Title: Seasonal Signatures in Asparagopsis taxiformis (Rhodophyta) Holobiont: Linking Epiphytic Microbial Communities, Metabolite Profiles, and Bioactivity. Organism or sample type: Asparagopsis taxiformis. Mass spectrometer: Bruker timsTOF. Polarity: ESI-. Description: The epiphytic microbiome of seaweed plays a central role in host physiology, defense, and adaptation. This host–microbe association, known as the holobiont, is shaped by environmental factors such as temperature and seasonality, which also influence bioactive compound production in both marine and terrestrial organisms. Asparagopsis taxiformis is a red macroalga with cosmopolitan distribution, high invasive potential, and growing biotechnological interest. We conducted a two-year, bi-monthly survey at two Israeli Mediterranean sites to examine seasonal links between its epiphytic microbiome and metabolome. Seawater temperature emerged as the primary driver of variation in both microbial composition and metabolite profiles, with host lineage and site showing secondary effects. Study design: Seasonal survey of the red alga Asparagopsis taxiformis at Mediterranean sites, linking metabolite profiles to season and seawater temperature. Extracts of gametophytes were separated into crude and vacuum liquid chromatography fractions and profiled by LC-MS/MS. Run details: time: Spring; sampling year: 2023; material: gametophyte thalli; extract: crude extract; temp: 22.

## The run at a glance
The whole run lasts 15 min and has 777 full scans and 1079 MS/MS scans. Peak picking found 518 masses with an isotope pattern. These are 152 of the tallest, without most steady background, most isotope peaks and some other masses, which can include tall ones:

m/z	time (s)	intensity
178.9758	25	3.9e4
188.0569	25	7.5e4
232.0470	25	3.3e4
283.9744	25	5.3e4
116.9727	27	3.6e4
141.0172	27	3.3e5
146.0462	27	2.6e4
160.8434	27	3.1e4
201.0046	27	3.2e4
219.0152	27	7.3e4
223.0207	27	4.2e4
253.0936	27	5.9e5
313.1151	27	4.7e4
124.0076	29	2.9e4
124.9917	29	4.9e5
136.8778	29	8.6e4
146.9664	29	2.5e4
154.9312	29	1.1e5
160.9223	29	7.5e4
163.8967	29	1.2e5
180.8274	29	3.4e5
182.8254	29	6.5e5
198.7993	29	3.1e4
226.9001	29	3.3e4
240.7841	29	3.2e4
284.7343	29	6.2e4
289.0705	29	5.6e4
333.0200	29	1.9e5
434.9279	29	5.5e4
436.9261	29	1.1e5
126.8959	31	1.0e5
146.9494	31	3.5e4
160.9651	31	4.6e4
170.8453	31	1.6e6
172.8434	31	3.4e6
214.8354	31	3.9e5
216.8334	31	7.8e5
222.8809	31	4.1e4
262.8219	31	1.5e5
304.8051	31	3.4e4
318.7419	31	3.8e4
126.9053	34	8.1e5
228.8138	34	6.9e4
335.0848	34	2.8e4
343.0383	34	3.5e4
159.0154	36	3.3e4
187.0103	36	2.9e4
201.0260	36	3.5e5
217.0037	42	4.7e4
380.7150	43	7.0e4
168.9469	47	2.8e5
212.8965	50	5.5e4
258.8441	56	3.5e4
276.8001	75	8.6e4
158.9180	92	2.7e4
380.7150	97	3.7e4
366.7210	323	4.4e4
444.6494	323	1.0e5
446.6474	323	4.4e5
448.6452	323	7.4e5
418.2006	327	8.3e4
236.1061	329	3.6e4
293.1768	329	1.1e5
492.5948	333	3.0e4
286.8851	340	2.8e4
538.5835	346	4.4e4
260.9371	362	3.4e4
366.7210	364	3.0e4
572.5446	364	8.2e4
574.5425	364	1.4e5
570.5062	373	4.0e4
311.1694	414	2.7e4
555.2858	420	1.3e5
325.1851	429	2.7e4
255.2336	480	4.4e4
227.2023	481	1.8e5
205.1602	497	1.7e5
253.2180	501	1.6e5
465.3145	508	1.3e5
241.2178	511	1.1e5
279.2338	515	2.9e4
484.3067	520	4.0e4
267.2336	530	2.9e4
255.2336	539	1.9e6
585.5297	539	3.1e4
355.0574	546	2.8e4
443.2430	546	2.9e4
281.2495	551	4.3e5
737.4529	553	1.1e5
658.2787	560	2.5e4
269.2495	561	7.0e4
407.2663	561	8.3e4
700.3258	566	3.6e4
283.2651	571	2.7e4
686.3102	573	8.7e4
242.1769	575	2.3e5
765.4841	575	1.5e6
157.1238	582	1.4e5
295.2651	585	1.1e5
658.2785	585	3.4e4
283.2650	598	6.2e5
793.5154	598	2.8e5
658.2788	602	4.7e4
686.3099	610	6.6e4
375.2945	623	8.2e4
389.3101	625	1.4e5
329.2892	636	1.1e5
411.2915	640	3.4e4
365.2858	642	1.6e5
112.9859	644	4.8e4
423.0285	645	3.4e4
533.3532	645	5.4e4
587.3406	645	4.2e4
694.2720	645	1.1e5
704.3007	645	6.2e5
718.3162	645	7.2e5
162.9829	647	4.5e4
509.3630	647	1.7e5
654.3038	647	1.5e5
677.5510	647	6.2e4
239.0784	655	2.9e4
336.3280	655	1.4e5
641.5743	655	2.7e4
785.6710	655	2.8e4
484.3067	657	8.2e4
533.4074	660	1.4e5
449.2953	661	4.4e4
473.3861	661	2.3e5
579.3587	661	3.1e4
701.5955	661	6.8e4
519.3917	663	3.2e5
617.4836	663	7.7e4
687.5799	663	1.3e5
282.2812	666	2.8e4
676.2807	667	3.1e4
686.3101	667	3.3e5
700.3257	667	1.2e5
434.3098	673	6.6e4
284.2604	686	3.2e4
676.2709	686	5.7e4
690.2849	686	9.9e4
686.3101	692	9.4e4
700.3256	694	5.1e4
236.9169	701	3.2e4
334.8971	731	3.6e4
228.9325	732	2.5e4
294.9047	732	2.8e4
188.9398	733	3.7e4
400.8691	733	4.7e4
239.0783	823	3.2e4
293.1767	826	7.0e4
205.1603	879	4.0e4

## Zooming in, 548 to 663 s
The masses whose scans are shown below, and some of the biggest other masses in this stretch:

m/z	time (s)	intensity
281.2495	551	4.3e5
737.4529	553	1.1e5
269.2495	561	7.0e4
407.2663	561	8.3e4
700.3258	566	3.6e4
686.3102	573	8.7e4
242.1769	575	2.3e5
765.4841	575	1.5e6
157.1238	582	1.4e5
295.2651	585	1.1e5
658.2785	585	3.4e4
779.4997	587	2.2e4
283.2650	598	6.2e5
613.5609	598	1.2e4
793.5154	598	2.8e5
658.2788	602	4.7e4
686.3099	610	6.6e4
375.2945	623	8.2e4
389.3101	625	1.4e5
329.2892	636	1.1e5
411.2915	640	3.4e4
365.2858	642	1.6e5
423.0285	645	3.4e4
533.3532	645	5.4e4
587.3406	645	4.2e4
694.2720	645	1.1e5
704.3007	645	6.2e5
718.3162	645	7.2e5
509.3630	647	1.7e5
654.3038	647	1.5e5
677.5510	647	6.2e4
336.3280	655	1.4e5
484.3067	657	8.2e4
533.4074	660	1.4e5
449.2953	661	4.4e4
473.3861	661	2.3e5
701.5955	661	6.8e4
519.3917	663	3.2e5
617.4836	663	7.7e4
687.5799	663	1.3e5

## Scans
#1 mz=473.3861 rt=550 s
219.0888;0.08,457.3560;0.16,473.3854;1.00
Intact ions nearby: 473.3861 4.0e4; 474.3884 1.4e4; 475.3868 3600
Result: Ion formula probably C27H53O6-. This ion alone may not settle the call.

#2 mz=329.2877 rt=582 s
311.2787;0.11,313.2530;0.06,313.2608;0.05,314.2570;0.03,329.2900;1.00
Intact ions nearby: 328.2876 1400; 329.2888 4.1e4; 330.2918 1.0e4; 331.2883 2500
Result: Ion formula probably C20H41OS-. This scan alone may not settle the call.

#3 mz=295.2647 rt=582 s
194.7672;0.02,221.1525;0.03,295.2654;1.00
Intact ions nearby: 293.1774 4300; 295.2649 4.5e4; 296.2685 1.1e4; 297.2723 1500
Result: Ion formula probably C19H35O2-. This scan alone may not settle the call.

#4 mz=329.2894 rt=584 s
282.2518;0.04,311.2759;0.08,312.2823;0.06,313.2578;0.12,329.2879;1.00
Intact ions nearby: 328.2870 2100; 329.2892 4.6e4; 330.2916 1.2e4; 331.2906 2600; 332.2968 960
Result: Ion formula probably C20H41OS-. This scan alone may not settle the call.

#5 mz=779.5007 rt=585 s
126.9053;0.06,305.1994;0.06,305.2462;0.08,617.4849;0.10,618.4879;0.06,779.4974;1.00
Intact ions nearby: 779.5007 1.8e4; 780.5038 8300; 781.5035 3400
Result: Ion formula probably C40H75O12S-. This scan alone may not settle the call.

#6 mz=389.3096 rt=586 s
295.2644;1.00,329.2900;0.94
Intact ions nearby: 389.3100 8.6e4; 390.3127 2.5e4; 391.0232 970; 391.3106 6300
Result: Ion formula probably C22H45O3S-. This ion alone may not settle the call. Estimated probability 0.64.

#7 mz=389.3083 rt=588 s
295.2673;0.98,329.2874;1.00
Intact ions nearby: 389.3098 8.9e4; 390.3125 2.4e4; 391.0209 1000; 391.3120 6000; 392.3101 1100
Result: Composition C25H41O3-; not identified further. This scan alone may not settle the call.

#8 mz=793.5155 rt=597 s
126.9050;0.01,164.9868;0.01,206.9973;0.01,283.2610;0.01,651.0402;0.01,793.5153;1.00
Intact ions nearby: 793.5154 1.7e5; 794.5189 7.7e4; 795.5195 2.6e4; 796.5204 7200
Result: Ion formula probably C41H77O12S-.

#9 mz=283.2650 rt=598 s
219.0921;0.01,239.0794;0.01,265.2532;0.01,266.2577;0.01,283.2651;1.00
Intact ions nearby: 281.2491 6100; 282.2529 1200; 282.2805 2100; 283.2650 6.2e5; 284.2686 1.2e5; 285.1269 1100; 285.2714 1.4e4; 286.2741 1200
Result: C18H35O2-; most likely C18H36O2 as [M-H]-. No structure assigned.

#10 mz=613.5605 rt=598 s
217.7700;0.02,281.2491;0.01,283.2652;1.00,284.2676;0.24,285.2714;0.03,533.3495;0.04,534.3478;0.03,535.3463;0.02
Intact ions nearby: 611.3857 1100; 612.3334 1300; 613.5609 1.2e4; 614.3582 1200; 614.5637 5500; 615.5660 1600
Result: Formula candidates: C38H77O3S-, score 0.12.

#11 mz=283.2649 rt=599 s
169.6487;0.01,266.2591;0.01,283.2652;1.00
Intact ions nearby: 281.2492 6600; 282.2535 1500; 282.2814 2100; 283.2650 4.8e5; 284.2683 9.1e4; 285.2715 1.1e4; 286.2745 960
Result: Composition C18H35O2-; not identified further. This scan alone may not settle the call.

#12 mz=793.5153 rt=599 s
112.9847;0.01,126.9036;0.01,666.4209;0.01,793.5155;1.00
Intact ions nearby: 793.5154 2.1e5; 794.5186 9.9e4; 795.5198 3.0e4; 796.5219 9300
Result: Ion formula probably C41H77O12S-. This scan alone may not settle the call.

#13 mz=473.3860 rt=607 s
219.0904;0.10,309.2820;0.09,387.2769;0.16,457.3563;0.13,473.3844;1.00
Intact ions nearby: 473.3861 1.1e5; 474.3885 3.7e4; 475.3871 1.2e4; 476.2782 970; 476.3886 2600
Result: Ion formula probably C27H53O6-. This ion alone may not settle the call.

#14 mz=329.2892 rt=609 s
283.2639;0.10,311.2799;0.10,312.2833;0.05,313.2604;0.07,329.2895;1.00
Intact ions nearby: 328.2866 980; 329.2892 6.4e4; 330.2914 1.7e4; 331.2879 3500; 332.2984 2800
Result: Ion formula probably C20H41OS-. This scan alone may not settle the call.

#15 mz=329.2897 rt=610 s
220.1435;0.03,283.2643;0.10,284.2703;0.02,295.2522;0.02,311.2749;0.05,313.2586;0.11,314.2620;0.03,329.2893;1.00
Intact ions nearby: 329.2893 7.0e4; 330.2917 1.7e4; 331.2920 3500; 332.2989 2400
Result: Ion formula probably C20H41OS-. This scan alone may not settle the call.

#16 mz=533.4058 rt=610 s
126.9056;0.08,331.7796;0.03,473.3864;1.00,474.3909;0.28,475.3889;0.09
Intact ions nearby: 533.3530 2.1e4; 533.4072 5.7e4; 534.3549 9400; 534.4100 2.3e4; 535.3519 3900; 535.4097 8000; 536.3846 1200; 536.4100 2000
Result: Formula candidates: C29H57O8-, score 0.72.

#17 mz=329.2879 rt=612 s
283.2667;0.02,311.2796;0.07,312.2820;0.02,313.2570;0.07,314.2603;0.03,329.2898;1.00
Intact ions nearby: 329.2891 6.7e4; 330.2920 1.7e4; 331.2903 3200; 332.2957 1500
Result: Ion formula probably C20H41OS-. This scan alone may not settle the call.

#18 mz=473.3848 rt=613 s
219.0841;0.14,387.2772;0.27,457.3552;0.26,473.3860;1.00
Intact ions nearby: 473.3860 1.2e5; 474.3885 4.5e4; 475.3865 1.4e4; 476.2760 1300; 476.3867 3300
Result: Ion formula probably C27H53O6-. This ion alone may not settle the call.

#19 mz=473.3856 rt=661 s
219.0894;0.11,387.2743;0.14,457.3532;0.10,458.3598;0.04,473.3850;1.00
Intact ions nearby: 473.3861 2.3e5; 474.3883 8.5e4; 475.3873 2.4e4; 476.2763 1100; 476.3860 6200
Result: Ion formula probably C27H53O6-. This ion alone may not settle the call. Estimated probability 0.70.

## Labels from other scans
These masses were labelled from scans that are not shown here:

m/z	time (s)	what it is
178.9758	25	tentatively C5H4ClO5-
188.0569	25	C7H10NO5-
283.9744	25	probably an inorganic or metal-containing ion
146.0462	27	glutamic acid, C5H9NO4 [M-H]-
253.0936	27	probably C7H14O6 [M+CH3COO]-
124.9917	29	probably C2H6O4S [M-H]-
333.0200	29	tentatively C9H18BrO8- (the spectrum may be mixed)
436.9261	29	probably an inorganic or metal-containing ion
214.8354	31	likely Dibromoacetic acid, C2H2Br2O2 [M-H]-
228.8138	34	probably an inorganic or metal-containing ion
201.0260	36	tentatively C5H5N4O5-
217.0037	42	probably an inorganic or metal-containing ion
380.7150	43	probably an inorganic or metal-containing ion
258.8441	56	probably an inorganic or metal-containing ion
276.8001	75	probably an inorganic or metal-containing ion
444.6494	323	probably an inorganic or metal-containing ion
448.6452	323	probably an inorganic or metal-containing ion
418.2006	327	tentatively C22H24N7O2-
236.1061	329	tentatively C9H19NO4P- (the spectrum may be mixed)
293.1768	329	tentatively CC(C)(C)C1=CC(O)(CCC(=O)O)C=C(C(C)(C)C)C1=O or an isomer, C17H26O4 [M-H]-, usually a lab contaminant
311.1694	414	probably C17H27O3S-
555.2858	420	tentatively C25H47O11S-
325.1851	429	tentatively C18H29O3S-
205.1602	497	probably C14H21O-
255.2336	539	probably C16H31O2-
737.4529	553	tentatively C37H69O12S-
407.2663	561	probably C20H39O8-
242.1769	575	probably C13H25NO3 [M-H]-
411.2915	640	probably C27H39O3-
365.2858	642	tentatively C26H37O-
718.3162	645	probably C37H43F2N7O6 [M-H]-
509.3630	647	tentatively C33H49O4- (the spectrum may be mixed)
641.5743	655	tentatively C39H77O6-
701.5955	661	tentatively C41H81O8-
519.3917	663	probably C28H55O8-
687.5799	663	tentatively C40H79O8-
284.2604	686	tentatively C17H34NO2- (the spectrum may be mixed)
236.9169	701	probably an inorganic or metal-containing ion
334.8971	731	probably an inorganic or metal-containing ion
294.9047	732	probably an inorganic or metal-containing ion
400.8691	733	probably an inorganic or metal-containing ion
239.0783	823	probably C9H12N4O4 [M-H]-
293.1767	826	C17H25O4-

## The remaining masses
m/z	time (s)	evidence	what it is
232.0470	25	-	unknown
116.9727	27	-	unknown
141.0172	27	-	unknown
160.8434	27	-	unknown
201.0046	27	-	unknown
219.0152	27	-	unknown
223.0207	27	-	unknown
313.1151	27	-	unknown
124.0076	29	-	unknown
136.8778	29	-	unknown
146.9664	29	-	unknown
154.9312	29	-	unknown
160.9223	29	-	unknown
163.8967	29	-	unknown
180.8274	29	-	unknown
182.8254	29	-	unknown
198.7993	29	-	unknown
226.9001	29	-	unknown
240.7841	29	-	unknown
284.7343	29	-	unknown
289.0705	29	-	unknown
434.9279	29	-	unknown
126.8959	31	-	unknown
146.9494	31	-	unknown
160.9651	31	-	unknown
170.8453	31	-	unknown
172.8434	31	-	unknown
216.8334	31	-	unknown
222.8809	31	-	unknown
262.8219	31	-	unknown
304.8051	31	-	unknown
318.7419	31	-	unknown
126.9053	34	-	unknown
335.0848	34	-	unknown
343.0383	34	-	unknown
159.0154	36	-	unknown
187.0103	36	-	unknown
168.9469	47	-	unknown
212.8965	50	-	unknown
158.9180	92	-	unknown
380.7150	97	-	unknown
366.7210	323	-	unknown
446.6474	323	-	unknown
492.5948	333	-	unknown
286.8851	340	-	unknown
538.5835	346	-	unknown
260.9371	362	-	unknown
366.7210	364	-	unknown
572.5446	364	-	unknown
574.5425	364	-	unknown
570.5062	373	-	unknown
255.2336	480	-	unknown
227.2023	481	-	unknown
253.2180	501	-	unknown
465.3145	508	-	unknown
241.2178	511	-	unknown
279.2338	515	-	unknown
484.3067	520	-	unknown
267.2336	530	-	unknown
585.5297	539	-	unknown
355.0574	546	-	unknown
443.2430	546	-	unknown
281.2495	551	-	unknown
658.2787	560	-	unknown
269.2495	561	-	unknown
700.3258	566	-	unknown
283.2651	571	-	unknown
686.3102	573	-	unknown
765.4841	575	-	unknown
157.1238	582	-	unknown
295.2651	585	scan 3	tentatively C19H35O2-
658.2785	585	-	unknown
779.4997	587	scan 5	tentatively C40H75O12S-
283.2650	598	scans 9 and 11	probably C18H36O2 [M-H]-
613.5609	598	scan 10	unknown
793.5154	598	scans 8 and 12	tentatively C41H77O12S-
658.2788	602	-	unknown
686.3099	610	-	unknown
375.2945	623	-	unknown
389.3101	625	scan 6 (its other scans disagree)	tentatively C22H45O3S-
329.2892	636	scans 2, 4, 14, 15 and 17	tentatively C20H41OS-
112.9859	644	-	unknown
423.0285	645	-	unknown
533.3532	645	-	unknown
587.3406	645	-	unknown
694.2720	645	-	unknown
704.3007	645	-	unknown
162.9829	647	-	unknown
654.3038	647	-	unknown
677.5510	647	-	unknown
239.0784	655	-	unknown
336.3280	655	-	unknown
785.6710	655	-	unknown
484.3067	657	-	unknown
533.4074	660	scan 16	unknown
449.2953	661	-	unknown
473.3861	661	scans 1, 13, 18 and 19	tentatively C27H53O6-
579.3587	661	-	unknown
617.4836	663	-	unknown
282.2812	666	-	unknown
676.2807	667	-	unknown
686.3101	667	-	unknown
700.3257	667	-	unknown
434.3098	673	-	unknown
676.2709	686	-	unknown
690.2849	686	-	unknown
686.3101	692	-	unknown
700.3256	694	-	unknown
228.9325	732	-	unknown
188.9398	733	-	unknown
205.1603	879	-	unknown